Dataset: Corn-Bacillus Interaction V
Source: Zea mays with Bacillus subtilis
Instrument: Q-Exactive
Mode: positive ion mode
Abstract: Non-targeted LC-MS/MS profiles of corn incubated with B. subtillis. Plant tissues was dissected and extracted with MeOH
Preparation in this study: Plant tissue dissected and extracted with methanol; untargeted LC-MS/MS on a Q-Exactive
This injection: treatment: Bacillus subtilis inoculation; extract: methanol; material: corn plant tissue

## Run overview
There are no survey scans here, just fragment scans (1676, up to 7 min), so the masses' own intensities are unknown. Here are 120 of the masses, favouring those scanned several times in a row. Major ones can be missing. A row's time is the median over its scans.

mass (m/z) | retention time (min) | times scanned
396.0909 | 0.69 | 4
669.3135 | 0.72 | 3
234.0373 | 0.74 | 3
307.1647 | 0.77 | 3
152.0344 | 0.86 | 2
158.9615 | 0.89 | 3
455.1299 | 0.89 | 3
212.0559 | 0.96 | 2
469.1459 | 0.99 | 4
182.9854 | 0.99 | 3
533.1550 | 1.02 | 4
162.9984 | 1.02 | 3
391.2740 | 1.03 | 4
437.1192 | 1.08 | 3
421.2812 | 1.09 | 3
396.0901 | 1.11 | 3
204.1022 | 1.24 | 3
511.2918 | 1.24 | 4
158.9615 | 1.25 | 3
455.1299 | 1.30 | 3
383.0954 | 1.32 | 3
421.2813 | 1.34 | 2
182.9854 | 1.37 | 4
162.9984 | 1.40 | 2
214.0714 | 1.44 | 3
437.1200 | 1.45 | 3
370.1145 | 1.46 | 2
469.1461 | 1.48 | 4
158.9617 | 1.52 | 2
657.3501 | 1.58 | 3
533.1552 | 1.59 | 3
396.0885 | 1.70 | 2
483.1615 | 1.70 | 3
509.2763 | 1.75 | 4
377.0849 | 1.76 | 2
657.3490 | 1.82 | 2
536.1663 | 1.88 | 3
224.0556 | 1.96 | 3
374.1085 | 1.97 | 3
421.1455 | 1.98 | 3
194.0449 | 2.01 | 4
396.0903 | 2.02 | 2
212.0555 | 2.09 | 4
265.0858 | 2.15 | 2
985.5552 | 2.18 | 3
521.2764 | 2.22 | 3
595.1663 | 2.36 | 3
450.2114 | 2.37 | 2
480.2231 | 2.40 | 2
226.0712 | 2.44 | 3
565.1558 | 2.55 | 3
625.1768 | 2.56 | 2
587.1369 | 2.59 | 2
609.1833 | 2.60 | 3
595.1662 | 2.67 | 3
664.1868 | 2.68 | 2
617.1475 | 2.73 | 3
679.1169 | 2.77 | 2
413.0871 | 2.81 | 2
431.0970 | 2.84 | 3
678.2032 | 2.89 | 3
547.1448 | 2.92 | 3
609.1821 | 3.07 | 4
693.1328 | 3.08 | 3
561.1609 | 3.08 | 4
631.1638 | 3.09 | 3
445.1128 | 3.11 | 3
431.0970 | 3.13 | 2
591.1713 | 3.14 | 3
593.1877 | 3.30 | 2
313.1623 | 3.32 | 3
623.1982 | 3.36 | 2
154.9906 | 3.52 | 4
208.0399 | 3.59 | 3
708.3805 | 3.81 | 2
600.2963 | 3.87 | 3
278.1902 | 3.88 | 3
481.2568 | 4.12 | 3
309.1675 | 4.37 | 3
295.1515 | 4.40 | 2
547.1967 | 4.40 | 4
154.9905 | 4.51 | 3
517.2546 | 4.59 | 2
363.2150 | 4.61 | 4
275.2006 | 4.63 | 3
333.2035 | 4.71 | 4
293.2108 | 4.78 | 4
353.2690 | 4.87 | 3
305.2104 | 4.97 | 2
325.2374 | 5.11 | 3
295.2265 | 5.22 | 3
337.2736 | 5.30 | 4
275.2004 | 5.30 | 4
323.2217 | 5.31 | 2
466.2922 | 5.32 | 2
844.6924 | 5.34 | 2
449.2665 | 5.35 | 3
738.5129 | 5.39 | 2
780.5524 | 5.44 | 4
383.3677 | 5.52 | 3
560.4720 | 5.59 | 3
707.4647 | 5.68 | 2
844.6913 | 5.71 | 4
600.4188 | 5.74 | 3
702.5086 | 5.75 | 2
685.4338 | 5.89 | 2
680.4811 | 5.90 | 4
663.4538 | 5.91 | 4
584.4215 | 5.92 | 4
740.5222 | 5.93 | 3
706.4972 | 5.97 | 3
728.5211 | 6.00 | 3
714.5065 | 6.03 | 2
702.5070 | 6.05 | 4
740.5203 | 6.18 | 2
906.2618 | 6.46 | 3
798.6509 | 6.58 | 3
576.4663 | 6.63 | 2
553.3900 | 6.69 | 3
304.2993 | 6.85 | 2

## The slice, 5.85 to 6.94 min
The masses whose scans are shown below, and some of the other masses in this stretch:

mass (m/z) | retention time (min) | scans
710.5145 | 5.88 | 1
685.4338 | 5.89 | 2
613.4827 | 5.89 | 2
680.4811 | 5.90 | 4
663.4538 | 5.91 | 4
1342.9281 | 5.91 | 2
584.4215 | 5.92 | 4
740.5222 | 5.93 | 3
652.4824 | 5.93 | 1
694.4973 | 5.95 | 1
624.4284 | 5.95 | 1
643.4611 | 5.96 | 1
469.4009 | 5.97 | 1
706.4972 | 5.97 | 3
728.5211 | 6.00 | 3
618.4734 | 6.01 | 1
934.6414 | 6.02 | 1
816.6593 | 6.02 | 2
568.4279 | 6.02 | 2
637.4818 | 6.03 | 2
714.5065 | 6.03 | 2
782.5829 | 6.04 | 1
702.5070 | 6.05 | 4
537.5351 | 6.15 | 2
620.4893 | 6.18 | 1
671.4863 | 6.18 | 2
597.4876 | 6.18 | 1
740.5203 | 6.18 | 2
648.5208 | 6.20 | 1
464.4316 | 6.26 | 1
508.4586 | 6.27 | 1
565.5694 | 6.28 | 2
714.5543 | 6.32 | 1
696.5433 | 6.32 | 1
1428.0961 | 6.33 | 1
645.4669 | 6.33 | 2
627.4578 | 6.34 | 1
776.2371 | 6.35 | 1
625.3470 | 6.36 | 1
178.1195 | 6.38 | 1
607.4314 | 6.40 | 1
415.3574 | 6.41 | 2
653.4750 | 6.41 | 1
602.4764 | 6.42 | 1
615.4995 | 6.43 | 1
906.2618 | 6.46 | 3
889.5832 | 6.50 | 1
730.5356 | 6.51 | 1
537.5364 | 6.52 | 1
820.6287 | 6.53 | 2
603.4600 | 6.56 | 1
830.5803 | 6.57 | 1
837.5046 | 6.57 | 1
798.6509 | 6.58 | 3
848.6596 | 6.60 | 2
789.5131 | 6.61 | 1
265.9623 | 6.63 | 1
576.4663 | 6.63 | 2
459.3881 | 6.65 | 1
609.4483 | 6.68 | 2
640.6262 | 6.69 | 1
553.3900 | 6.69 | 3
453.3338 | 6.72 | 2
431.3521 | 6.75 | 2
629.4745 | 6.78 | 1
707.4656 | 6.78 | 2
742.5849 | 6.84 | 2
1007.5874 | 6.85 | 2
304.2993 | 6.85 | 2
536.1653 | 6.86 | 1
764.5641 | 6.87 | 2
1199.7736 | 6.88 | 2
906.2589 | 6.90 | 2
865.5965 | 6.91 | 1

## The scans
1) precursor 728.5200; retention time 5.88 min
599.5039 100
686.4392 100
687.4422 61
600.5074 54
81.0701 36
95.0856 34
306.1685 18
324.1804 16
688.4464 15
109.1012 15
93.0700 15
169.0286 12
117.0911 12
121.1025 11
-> Fragments: 599.5039 C39H67O4+, 95.0856 C7H11+, 81.0701 C6H9+. Ion formula probably C40H75NO8P+. Confidence 0.90.

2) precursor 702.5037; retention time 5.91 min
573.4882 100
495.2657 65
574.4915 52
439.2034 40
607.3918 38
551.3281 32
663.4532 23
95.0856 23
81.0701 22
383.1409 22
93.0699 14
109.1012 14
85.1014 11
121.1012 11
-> Assigned product ions: 573.4882 C37H65O4+, 95.0856 C7H11+, 81.0701 C6H9+. C38H73NO8P+; most likely C38H69O8P as [M+NH4]+. No structure assigned.

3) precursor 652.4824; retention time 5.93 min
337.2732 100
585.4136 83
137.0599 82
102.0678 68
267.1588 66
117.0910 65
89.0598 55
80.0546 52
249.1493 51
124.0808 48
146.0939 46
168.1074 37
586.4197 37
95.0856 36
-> Ion formula probably C37H66NO8+. This scan alone may not settle the call. Confidence 0.76.

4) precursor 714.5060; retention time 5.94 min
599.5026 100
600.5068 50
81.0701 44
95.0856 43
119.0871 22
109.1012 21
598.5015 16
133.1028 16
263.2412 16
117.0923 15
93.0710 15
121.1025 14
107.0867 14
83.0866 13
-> Fragment formulas: 109.1012 C8H13+, 95.0856 C7H11+, 81.0701 C6H9+. Ion formula probably C39H73NO8P+. Confidence 0.83.

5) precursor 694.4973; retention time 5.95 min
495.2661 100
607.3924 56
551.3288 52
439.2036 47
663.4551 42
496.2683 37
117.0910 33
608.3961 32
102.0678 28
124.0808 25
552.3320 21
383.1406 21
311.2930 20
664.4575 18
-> Mass differences fit CH5N to 663.4551. Formula: undetermined. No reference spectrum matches.

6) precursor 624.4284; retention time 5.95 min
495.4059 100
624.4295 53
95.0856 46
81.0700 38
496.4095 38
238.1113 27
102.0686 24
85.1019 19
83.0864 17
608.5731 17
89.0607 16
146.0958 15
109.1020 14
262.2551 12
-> Low-mass fragments fit 146.0958 C10H12N+, 95.0856 C7H11+, 85.1019 C6H13+, 83.0864 C6H11+, 81.0700 C6H9+. Formula: undetermined. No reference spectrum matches.

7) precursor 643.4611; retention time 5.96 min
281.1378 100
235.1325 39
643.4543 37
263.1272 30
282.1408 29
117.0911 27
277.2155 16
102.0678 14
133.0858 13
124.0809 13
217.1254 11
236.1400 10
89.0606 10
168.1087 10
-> Low-mass fragments fit 117.0911 C6H13O2+, 89.0606 C4H9O2+. Formula: undetermined. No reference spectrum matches.

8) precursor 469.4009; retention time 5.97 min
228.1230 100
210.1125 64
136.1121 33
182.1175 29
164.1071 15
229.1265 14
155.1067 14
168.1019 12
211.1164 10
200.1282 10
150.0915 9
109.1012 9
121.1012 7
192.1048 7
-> Low-mass fragments fit 150.0915 C9H12NO+, 136.1121 C9H14N+, 121.1012 C9H13+, 109.1012 C8H13+. Candidate ion formulas, none certain: C27H53N2O4+ 0.61. Top candidate: [M+H]+ of C27H52N2O4. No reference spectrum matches.

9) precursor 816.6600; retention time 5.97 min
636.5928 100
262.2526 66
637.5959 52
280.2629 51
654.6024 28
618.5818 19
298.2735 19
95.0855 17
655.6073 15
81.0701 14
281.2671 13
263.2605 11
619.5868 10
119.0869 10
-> Fragments: 636.5928 C40H78NO4+, 280.2629 C18H34NO+, 262.2526 C18H32N+. C46H90NO10+; most likely C46H89NO10 as [M+H]+. No structure assigned. Confidence 0.85.

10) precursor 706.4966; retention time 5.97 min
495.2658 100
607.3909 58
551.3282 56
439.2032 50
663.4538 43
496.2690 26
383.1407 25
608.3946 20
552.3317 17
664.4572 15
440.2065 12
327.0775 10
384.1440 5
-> Candidate ion formulas, none certain: C37H74NO7P2+ 0.08. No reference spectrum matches.

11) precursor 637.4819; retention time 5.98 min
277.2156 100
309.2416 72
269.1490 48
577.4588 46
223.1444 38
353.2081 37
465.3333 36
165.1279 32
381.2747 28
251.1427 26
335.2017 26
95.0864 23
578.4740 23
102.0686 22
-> Mass differences fit C2H4O2 to 577.4588. Low-mass fragments fit 165.1279 C11H17O+, 95.0864 C7H11+. Formula: undetermined. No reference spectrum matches.

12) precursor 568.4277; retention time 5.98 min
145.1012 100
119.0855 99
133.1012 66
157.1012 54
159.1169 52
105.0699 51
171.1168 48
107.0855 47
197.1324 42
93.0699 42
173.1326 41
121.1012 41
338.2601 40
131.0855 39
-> Low-mass fragments fit 159.1169 C12H15+, 157.1012 C12H13+, 145.1012 C11H13+, 133.1012 C10H13+, 119.0855 C9H11+. Candidate ion formulas, none certain: C36H59NO2P+ 0.13. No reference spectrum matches.

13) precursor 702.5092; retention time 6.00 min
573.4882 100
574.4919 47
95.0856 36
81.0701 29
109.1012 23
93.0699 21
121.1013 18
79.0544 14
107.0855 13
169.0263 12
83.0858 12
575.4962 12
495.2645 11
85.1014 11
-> Assigned product ions: 573.4882 C37H65O4+, 95.0856 C7H11+. Ion formula probably C38H73NO8P+. Confidence 0.68.
Possible structures for C38H69O8P [M+NH4]+ (probability): CCC=CCC=CCC=CCCCCCCCC(=O)OC(COC(=O)CCCCCCCCCCCCCCC)COP(=O)(O)OC (13%) | not listed (87%)

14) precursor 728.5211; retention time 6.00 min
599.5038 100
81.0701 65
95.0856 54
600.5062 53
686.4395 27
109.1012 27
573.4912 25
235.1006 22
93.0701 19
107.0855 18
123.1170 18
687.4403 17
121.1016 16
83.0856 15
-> Peaks explained: 599.5038 C39H67O4+, 573.4912 C37H65O4+, 109.1012 C8H13+, 95.0856 C7H11+, 93.0701 C7H9+, 81.0701 C6H9+. Ion formula probably C40H75NO8P+. Confidence 0.85.

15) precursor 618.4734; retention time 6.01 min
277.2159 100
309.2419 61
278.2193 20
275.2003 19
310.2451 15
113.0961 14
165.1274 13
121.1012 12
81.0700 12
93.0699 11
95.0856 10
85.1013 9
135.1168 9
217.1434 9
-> Low-mass fragments fit 121.1012 C9H13+, 95.0856 C7H11+, 93.0699 C7H9+, 85.1013 C6H13+, 81.0700 C6H9+. Formula: undetermined. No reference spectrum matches.

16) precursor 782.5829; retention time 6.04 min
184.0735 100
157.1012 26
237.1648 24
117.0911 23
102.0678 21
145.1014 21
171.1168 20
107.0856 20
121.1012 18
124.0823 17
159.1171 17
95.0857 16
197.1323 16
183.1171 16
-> Low-mass fragments fit 171.1168 C13H15+, 157.1012 C12H13+, 145.1014 C11H13+, 117.0911 C6H13O2+, 107.0856 C8H11+. Formula: undetermined. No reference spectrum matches.

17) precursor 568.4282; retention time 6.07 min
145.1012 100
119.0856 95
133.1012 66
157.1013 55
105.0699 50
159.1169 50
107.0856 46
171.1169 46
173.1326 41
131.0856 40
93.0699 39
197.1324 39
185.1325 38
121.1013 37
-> Low-mass fragments fit 157.1013 C12H13+, 145.1012 C11H13+, 133.1012 C10H13+, 119.0856 C9H11+, 105.0699 C8H9+. Candidate ion formulas, none certain: C36H59NO2P+ 0.13. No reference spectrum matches.

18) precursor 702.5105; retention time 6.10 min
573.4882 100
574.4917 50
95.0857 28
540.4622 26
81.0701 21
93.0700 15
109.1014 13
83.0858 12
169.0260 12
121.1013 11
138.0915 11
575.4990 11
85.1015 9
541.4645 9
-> Peaks explained: 573.4882 C37H65O4+, 95.0857 C7H11+. Ion formula probably C38H73NO8P+. Confidence 0.68.

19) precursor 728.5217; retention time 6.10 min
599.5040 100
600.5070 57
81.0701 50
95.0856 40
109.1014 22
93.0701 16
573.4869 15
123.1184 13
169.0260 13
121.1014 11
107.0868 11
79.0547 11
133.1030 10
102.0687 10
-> Assigned product ions: 599.5040 C39H67O4+, 573.4869 C37H65O4+, 109.1014 C8H13+, 95.0856 C7H11+, 93.0701 C7H9+, 81.0701 C6H9+. Likely CCCCCC=CCC=CCCCCCCCC(=O)OCC(COP(=O)(O)OC)OC(=O)CCCCCCCC=CCC=CCCCCC or a close isomer (C40H71O8P, [M+NH4]+). Confidence 0.71.

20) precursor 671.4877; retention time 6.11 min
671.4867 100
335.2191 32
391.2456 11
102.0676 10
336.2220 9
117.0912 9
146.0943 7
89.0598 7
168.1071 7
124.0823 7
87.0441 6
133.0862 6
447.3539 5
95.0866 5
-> Ion formula probably C39H68NaO7+.

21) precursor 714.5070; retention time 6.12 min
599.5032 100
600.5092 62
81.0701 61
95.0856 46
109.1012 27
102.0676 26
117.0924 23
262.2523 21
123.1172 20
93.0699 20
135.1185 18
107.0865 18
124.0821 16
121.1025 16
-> Ion formula probably C39H73NO8P+. Confidence 0.83.

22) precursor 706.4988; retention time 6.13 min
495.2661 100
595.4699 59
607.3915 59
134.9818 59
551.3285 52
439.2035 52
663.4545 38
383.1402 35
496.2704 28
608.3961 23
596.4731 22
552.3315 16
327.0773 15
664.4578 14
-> Formula: undetermined. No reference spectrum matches.

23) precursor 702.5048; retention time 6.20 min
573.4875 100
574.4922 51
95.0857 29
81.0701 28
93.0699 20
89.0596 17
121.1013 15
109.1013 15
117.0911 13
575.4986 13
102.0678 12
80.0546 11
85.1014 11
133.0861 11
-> Ion formula probably C38H73NO8P+. Confidence 0.88. Likely class: Glycerophospholipids. This scan alone may not settle the call.

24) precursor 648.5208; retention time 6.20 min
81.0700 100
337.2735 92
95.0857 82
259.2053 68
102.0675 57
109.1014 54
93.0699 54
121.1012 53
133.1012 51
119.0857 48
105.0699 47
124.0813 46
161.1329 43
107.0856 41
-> Fragment formulas: 337.2735 C21H37O3+, 95.0857 C7H11+, 81.0700 C6H9+. The ion is C39H70NO6+. Confidence 0.97. Likely class: Glycerolipids.

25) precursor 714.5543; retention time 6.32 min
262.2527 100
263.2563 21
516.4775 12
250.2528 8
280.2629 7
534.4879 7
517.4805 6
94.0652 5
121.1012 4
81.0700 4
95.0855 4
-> Assigned ions: 516.4775 C34H62NO2+, 262.2527 C18H32N+, 250.2528 C17H32N+. A weak lead: HexCer 34:2;O3, C40H75NO9, [M+H]+. Confidence 0.52.

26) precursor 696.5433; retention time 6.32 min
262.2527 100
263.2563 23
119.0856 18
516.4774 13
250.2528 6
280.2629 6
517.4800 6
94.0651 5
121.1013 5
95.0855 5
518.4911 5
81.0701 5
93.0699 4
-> Appears at about the same time as scan 25, and together they fit one molecule, C40H75NO9, as [M+H]+ there and [M+H-H2O]+ here. The ion is then C40H74NO8+.

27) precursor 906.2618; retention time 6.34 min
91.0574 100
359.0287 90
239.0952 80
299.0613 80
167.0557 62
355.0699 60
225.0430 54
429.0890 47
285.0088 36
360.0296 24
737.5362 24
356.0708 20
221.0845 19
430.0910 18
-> Likely siloxane background ion. Confidence 0.95.

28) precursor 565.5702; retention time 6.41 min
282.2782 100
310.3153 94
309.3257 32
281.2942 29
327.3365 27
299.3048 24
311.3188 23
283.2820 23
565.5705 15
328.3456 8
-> Fragment formulas: 309.3257 C20H41N2+, 282.2782 C18H36NO+, 281.2942 C18H37N2+. Likely N-[2-(hexadecanoylamino)ethyl]octadecanamide, CCCCCCCCCCCCCCCCCC(=O)NCCNC(=O)CCCCCCCCCCCCCCC or a close isomer (C36H72N2O2, [M+H]+). Confidence 0.73. Likely class: Fatty Acyls.

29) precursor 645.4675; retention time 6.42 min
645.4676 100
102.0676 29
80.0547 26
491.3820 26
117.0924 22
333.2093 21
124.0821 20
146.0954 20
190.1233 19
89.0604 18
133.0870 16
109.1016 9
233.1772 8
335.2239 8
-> Low-mass fragments fit 109.1016 C8H13+, 89.0604 C4H9O2+. Often a marker: 89.0604 (polyethylene glycol unit); isomers are possible. Formula: undetermined. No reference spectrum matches.

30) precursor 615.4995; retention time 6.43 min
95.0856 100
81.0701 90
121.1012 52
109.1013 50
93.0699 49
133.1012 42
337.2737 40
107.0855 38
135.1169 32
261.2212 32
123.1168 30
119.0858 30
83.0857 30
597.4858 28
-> Fragment formulas: 133.1012 C10H13+, 121.1012 C9H13+, 109.1013 C8H13+, 95.0856 C7H11+, 93.0699 C7H9+, 81.0701 C6H9+. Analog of DG 36:6; mass difference +2.0157, +H2. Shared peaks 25, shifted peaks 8. So [M+H]+ of C39H66O5. Probably two more hydrogens (a reduced form); the site is not known. The scaffold is a hypothesis.

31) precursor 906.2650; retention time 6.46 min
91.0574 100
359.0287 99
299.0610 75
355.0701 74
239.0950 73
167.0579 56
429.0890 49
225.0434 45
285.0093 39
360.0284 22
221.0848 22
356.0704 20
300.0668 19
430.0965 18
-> Likely siloxane background ion. Confidence 0.95.

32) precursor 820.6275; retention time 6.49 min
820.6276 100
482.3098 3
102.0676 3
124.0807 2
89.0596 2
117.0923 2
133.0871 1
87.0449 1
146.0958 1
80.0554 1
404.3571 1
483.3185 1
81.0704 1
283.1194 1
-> Low-mass fragments fit 146.0958 C10H12N+, 89.0596 C4H9O2+, 87.0449 C4H7O2+, 81.0704 C6H9+. Often a marker: 89.0596 (polyethylene glycol unit); isomers are possible. Formula: undetermined. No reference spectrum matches.

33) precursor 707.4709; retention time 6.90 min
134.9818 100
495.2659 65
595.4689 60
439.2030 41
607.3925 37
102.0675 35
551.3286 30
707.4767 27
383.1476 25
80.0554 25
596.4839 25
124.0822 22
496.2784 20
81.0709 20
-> Formula: undetermined. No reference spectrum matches.

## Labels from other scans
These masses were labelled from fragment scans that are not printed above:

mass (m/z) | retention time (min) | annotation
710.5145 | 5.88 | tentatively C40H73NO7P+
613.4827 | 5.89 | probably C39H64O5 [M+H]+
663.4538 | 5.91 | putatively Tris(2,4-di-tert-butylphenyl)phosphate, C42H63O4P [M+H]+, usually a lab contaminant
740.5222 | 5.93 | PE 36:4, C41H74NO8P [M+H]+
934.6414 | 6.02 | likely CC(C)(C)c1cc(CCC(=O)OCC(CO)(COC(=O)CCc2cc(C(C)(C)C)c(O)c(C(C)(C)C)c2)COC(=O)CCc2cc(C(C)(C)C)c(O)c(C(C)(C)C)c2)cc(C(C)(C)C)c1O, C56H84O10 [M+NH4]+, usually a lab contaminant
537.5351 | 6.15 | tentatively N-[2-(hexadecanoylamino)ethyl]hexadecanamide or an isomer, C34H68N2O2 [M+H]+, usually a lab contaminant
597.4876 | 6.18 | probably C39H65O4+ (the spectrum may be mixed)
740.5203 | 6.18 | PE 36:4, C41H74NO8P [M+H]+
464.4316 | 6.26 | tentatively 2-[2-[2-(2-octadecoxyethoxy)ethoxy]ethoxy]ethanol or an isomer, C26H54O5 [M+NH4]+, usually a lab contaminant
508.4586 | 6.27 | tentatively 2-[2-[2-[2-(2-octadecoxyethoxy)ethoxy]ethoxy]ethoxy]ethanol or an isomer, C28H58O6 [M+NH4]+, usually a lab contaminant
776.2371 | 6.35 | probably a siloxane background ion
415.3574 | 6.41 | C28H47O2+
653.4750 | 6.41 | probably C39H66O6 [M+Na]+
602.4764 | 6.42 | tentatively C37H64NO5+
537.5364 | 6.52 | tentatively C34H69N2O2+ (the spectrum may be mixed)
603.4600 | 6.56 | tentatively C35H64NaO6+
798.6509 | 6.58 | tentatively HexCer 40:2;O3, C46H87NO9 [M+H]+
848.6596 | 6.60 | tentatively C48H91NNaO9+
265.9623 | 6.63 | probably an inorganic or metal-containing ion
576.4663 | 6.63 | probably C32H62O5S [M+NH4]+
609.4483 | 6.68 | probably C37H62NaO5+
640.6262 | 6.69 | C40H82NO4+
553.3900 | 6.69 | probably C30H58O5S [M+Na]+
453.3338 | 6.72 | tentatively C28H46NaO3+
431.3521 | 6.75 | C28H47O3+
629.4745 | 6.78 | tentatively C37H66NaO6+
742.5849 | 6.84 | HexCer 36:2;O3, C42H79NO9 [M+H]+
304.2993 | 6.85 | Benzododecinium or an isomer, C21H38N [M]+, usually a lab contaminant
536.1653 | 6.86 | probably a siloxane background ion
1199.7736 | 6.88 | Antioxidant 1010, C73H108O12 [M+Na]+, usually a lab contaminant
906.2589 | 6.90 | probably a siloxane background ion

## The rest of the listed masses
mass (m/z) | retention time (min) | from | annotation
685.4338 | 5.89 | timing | probably [M+Na]+ of the molecule that gives 663.4538 (putatively Tris(2,4-di-tert-butylphenyl)phosphate), usually a lab contaminant
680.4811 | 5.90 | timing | probably [M+NH4]+ of the molecule that gives 663.4538 (putatively Tris(2,4-di-tert-butylphenyl)phosphate), usually a lab contaminant
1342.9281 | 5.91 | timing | probably [2M+NH4]+ of the molecule that gives 663.4538 (putatively Tris(2,4-di-tert-butylphenyl)phosphate), usually a lab contaminant
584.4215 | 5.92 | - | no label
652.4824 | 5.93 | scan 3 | tentatively C37H66NO8+
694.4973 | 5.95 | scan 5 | no label
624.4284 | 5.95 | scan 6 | no label
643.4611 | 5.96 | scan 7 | no label
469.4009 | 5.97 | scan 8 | no label
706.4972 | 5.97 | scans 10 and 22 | no label
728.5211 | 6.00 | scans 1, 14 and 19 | likely CCCCCC=CCC=CCCCCCCCC(=O)OCC(COP(=O)(O)OC)OC(=O)CCCCCCCC=CCC=CCCCCC or an isomer, C40H71O8P [M+NH4]+
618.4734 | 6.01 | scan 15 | no label
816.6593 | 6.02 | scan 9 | probably C46H89NO10 [M+H]+
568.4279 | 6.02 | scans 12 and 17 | no label
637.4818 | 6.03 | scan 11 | no label
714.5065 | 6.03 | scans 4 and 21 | tentatively C39H73NO8P+
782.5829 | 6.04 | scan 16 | no label
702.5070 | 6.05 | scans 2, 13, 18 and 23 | probably C38H69O8P [M+NH4]+
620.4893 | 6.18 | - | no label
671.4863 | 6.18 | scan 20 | tentatively C39H68NaO7+
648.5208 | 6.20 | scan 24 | C39H70NO6+
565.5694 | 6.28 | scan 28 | likely N-[2-(hexadecanoylamino)ethyl]octadecanamide or an isomer, C36H72N2O2 [M+H]+, usually a lab contaminant
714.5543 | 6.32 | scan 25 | tentatively HexCer 34:2;O3, C40H75NO9 [M+H]+
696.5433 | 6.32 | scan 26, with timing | probably [M+H-H2O]+ of the molecule that gives 714.5543 (tentatively HexCer 34:2;O3)
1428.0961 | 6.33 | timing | probably [2M+H]+ of the molecule that gives 714.5543 (tentatively HexCer 34:2;O3)
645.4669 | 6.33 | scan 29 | no label
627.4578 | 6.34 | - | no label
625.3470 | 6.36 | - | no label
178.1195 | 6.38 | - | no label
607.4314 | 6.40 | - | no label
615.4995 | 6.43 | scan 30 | probably C39H66O5 [M+H]+
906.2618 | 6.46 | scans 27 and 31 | probably a siloxane background ion
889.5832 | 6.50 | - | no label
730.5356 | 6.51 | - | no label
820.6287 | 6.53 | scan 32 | no label
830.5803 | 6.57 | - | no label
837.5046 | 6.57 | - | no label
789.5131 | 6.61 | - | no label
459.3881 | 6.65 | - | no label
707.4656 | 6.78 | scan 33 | no label
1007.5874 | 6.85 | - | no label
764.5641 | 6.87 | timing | probably [M+Na]+ of the molecule that gives 742.5849 (HexCer 36:2;O3)
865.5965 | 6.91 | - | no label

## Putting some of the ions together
- At 5.91 min, 4 masses probably come from one molecule, putatively Tris(2,4-di-tert-butylphenyl)phosphate (C42H63O4P), usually a lab contaminant: 663.4538 [M+H]+, 685.4338 [M+Na]+, 680.4811 [M+NH4]+ and 1342.9281 [2M+NH4]+.
- At 6.32 min, 3 masses probably come from one molecule, tentatively HexCer 34:2;O3 (C40H75NO9): 714.5543 [M+H]+, 696.5433 [M+H-H2O]+ and 1428.0961 [2M+H]+.
- At 6.84 min, 2 masses probably come from one molecule, HexCer 36:2;O3 (C42H79NO9): 742.5849 [M+H]+ and 764.5641 [M+Na]+.